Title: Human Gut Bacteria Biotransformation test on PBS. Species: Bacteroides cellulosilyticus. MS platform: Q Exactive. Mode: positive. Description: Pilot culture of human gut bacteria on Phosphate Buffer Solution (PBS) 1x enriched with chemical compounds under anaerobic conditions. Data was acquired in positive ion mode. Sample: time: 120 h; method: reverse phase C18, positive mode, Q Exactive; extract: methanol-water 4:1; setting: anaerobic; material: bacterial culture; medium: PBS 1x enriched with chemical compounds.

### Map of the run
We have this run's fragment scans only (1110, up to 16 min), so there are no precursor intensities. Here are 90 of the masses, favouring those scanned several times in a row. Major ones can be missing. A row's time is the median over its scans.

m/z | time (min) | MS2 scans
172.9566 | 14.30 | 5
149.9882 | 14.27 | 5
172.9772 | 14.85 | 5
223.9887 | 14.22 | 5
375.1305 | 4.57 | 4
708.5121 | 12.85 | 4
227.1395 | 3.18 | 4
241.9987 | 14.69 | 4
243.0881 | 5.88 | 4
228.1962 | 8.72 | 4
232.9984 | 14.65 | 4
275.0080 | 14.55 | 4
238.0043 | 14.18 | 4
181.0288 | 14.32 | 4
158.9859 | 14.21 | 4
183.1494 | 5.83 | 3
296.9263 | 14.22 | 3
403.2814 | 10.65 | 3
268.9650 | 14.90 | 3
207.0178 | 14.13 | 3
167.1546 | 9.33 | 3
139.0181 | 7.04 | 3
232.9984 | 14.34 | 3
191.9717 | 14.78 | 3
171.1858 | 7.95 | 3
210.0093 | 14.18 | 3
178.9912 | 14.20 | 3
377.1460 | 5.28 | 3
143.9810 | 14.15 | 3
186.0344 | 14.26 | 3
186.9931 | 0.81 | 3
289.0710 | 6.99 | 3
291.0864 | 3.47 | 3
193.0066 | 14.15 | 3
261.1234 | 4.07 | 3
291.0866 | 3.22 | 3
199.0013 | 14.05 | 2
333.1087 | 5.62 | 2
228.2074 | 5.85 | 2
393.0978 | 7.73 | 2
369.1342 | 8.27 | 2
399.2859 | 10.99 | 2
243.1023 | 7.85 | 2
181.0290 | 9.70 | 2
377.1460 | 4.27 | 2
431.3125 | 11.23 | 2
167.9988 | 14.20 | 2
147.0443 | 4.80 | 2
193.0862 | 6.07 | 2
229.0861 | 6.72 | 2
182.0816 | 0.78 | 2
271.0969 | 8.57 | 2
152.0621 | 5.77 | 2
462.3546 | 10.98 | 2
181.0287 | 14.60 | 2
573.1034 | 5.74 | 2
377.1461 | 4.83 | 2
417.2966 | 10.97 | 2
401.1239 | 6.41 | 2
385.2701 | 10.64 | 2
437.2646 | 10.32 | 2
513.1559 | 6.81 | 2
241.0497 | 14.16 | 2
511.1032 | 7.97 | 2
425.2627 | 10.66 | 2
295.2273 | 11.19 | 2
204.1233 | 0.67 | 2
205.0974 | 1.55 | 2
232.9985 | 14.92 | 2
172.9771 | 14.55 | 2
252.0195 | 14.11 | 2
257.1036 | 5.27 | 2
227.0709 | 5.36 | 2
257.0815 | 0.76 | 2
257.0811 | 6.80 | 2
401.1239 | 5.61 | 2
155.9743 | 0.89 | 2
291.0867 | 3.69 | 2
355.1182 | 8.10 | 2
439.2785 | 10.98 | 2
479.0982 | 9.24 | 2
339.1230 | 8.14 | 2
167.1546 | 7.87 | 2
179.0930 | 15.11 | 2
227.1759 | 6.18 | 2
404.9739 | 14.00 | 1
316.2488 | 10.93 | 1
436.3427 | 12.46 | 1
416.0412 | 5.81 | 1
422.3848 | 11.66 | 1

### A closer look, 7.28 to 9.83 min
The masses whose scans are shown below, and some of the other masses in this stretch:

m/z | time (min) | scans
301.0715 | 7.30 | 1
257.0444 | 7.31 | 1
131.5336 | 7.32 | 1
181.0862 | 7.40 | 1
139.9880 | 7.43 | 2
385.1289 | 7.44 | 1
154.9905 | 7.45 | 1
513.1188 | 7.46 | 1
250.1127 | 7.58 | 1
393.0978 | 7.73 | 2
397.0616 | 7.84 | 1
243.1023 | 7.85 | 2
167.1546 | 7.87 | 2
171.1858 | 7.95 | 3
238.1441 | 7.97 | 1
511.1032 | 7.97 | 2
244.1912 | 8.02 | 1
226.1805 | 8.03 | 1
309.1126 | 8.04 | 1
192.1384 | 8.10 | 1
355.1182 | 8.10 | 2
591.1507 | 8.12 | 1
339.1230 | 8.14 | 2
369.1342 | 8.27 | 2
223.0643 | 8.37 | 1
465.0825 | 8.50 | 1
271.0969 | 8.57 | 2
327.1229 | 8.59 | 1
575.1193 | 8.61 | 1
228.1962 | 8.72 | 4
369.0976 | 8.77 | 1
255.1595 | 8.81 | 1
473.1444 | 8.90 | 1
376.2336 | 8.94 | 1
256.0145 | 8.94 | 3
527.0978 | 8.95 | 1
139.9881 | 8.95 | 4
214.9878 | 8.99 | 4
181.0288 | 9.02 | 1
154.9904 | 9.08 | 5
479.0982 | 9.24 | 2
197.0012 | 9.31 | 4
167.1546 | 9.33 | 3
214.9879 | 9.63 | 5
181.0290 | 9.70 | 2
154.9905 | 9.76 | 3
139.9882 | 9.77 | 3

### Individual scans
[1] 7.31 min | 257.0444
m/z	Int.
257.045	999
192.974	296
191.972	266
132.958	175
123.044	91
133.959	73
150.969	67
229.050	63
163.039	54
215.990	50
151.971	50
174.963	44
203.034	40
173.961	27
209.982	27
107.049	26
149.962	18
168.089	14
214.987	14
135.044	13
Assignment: Likely inorganic or metal-containing ion.

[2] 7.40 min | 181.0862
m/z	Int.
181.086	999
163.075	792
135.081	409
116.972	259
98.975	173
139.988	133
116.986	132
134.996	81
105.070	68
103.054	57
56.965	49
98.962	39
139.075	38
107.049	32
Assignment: [M+H]+ of C10H12O3; best candidate, uncertain: 1-acetyl-2,4-dimethoxybenzene, COc1ccc(C(C)=O)c(OC)c1. Class: Organooxygen compounds.
Possible structures for C10H12O3 [M+H]+ (probability):
1-acetyl-2,4-dimethoxybenzene, COc1ccc(C(C)=O)c(OC)c1: 0.62
2',6'-Dimethoxyacetophenone, COc1cccc(OC)c1C(C)=O: 0.09
COc1cc(C)c(C(C)=O)c(O)c1: 0.07
1-(2-hydroxy-6-methoxy-4-methylphenyl)ethan-1-one, COc1cc(C)cc(O)c1C(C)=O: 0.03
something else: 0.19
Peak formulas, by exact mass:
103.054 = C8H7+ (loss of C2H6O3)
105.070 = C8H9+ (loss of C2H4O3)
107.049 = C7H7O+ (loss of C3H6O2)
135.081 = C9H11O+ (loss of CH2O2)
139.075 = C8H11O2+ (loss of C2H2O)
163.075 = C10H11O2+ (loss of H2O)
181.086 = C10H13O3+ (precursor)

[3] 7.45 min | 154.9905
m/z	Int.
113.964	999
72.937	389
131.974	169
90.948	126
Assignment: Likely inorganic or metal-containing ion.

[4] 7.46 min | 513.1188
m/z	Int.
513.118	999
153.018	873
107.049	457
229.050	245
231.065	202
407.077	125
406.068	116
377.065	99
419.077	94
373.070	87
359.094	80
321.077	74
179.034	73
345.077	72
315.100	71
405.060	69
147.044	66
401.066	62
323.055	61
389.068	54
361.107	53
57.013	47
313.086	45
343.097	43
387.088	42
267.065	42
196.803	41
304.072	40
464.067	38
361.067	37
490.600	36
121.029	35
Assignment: Likely formula C29H20O9 ([M+H]+, ion C29H21O9+).
Peak formulas, by exact mass:
107.049 = C7H7O+
121.029 = C7H5O2+
147.044 = C9H7O2+
153.018 = C7H5O4+
179.034 = C9H7O4+
229.050 = C13H9O4+
231.065 = C13H11O4+
267.065 = C16H11O4+
313.086 = C21H13O3+
321.077 = C19H13O5+
323.055 = C18H11O6+
343.097 = C22H15O4+
361.107 = C22H17O5+
373.070 = C22H13O6+
377.065 = C21H13O7+
387.088 = C23H15O6+
401.066 = C23H13O7+
405.060 = C22H13O8+
406.068 = C22H14O8+•
407.077 = C22H15O8+
419.077 = C23H15O8+ (loss of C6H6O)
513.118 = C29H21O9+ (precursor)

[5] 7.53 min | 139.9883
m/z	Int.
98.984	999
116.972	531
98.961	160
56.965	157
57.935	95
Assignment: Likely inorganic or metal-containing ion.

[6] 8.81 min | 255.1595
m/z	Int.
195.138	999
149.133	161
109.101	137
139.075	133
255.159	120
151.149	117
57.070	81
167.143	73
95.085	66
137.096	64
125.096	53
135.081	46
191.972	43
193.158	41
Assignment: Likely formula C14H22O4 ([M+H]+, ion C14H23O4+).
Peak formulas, by exact mass:
57.070 = C4H9+
95.085 = C7H11+
109.101 = C8H13+
125.096 = C8H13O+
135.081 = C9H11O+
137.096 = C9H13O+
139.075 = C8H11O2+
149.133 = C11H17+
151.149 = C11H19+
167.143 = C11H19O+ (loss of C3H4O3)
193.158 = C13H21O+ (loss of CH2O3)
195.138 = C12H19O2+ (loss of C2H4O2)
255.159 = C14H23O4+ (precursor)

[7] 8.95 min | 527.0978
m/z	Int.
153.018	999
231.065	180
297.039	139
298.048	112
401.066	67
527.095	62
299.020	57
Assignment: Likely formula C29H18O10 ([M+H]+, ion C29H19O10+).
Peak formulas, by exact mass:
153.018 = C7H5O4+
231.065 = C13H11O4+
297.039 = C16H9O6+
298.048 = C16H10O6+•
401.066 = C23H13O7+
527.095 = C29H19O10+ (precursor)

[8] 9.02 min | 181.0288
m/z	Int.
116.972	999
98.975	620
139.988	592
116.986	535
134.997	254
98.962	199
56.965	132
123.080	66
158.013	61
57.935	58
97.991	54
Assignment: Likely inorganic or metal-containing ion.

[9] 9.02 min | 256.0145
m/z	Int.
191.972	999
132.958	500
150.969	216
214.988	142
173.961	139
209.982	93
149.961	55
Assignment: Likely inorganic or metal-containing ion.

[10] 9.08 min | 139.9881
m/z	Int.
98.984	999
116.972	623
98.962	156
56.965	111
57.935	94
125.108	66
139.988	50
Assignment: Likely inorganic or metal-containing ion.

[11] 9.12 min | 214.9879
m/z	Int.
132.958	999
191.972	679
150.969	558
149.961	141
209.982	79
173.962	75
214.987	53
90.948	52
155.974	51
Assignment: Likely inorganic or metal-containing ion.

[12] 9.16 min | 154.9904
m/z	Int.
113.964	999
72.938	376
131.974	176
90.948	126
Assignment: Likely inorganic or metal-containing ion.

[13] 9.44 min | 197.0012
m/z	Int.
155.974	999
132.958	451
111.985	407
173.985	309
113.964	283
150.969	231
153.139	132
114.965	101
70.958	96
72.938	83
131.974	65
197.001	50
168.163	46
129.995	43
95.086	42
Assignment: Likely inorganic or metal-containing ion.

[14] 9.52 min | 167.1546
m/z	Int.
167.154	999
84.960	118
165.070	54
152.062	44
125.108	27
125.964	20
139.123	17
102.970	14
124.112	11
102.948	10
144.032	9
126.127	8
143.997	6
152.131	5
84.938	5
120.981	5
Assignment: Best ion formula, uncertain: C10H19N2+. This spectrum alone may not be enough to confirm it.

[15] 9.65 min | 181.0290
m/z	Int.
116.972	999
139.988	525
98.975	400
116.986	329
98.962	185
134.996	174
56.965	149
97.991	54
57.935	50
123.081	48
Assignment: Likely inorganic or metal-containing ion.

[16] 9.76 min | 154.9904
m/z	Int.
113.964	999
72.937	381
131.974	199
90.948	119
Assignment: Likely inorganic or metal-containing ion.

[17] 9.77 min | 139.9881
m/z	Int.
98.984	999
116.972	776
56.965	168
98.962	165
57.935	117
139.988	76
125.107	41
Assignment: Likely inorganic or metal-containing ion.

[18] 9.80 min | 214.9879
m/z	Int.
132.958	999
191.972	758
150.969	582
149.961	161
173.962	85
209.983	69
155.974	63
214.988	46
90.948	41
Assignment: Likely inorganic or metal-containing ion.

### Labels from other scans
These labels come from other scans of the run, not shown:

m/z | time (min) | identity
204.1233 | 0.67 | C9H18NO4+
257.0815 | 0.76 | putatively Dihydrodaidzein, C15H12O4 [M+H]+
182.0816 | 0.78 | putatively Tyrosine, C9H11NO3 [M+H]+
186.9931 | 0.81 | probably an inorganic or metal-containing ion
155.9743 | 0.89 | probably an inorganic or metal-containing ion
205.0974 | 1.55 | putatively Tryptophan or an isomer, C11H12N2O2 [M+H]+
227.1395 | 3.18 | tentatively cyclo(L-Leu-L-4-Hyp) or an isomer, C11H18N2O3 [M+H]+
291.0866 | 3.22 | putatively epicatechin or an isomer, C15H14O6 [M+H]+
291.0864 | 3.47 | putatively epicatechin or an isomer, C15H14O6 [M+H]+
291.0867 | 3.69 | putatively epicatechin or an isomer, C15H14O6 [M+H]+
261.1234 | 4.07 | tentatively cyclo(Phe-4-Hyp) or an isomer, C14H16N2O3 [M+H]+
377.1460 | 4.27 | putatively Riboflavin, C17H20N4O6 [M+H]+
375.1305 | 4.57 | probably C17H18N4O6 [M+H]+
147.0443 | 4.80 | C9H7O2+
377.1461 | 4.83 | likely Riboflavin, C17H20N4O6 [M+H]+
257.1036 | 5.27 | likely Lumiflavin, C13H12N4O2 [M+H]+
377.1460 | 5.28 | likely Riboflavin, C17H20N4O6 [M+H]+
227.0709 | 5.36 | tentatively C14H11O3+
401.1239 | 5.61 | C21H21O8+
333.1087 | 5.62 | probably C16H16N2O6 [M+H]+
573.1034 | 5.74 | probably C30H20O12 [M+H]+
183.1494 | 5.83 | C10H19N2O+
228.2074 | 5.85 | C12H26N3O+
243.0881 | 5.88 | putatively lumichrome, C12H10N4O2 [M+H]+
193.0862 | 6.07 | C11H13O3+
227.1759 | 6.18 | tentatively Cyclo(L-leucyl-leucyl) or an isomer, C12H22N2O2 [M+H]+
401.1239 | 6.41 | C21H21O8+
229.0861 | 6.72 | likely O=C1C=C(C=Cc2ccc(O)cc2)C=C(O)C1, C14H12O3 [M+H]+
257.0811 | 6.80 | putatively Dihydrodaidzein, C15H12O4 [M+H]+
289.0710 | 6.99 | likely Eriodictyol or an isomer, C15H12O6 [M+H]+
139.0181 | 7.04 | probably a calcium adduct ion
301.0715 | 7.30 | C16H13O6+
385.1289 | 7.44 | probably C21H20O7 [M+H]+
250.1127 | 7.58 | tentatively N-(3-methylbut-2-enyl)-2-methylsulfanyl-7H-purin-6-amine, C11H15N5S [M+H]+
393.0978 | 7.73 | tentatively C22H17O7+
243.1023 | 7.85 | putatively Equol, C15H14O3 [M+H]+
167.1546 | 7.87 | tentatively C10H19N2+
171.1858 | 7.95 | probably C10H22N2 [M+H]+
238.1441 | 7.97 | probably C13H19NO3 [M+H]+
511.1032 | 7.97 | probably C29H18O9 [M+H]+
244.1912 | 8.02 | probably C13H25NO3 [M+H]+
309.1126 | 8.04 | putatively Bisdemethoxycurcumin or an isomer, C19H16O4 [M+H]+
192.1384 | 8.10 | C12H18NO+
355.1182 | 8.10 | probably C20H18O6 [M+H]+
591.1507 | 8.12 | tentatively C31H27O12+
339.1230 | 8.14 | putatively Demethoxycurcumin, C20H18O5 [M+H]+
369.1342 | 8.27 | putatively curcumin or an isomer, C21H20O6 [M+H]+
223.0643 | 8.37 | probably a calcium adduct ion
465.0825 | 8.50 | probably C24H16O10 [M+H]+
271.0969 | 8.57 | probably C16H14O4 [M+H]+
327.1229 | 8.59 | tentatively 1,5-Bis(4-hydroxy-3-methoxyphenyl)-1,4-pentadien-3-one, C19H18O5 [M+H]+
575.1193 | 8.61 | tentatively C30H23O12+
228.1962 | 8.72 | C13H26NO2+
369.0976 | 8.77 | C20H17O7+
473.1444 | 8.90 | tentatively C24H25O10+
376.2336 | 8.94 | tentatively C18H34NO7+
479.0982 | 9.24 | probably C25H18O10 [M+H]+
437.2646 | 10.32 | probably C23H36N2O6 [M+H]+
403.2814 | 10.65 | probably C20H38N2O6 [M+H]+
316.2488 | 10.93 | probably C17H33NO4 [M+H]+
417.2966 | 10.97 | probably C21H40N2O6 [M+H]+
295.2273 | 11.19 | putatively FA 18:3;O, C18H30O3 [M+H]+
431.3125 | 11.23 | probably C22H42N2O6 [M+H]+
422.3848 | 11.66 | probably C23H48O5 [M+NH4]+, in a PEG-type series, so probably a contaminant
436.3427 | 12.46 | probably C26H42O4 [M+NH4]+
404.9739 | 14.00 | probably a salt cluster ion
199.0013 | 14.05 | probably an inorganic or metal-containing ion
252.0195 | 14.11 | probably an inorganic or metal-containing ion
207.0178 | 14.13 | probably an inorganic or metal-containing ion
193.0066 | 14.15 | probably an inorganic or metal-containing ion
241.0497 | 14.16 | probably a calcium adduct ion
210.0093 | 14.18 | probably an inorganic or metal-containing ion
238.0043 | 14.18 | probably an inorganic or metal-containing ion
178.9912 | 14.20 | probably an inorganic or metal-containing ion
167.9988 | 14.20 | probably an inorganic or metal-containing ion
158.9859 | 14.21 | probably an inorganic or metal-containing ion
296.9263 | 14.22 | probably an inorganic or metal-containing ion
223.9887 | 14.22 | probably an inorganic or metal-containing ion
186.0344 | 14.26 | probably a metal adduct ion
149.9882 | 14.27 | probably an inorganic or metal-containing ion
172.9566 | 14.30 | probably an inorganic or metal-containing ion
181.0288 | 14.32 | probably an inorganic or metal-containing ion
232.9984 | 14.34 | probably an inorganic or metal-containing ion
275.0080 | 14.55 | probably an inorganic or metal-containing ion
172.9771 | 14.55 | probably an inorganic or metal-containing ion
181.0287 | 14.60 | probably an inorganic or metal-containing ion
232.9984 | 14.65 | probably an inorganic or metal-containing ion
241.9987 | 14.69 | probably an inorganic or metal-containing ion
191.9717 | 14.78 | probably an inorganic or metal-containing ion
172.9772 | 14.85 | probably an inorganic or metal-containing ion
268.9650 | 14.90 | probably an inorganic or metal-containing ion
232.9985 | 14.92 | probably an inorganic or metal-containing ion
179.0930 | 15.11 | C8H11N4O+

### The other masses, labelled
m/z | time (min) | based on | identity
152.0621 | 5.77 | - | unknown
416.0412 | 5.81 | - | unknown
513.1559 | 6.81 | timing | probably [2M+H]+ of the molecule that gives 257.0811 (putatively Dihydrodaidzein)
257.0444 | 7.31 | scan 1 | probably an inorganic or metal-containing ion
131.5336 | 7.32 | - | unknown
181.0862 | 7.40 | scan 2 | tentatively 1-acetyl-2,4-dimethoxybenzene, C10H12O3 [M+H]+
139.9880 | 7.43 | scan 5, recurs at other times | probably an inorganic or metal-containing ion (perhaps background, or a peak's tail)
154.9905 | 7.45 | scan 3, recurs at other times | probably an inorganic or metal-containing ion (perhaps background, or a peak's tail)
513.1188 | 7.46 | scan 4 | probably C29H20O9 [M+H]+
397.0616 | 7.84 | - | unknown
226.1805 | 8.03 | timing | probably [M+H-H2O]+ of the molecule that gives 244.1912 (C13H25NO3)
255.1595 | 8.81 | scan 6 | probably C14H22O4 [M+H]+
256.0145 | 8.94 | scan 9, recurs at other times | probably an inorganic or metal-containing ion (perhaps background, or a peak's tail)
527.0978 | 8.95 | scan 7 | probably C29H18O10 [M+H]+
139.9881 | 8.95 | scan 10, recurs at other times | probably an inorganic or metal-containing ion (perhaps background, or a peak's tail)
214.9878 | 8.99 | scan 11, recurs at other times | probably an inorganic or metal-containing ion (perhaps background, or a peak's tail)
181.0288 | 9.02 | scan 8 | probably an inorganic or metal-containing ion
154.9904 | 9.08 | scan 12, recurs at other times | probably an inorganic or metal-containing ion (perhaps background, or a peak's tail)
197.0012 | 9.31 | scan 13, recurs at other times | probably an inorganic or metal-containing ion (perhaps background, or a peak's tail)
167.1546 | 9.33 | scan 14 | tentatively C10H19N2+
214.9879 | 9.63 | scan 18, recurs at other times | probably an inorganic or metal-containing ion (perhaps background, or a peak's tail)
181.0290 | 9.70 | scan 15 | probably an inorganic or metal-containing ion
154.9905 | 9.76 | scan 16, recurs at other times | probably an inorganic or metal-containing ion (perhaps background, or a peak's tail)
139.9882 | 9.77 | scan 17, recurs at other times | probably an inorganic or metal-containing ion (perhaps background, or a peak's tail)
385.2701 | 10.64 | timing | probably [M+H-H2O]+ of the molecule that gives 403.2814 (C20H38N2O6)
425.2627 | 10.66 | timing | probably [M+Na]+ of the molecule that gives 403.2814 (C20H38N2O6)
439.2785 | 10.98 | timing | probably [M+Na]+ of the molecule that gives 417.2966 (C21H40N2O6)
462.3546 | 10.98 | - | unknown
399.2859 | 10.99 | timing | probably [M+H-H2O]+ of the molecule that gives 417.2966 (C21H40N2O6)
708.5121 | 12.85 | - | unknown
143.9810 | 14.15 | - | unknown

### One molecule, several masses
- At 6.80 min, 2 masses probably come from one molecule, putatively Dihydrodaidzein (C15H12O4): 257.0811 [M+H]+ and 513.1559 [2M+H]+.
- At 8.02 min, 2 masses probably come from one molecule, C13H25NO3: 244.1912 [M+H]+ and 226.1805 [M+H-H2O]+.
- At 10.65 min, 3 masses probably come from one molecule, C20H38N2O6: 403.2814 [M+H]+, 425.2627 [M+Na]+ and 385.2701 [M+H-H2O]+.
- At 10.97 min, 3 masses probably come from one molecule, C21H40N2O6: 417.2966 [M+H]+, 439.2785 [M+Na]+ and 399.2859 [M+H-H2O]+.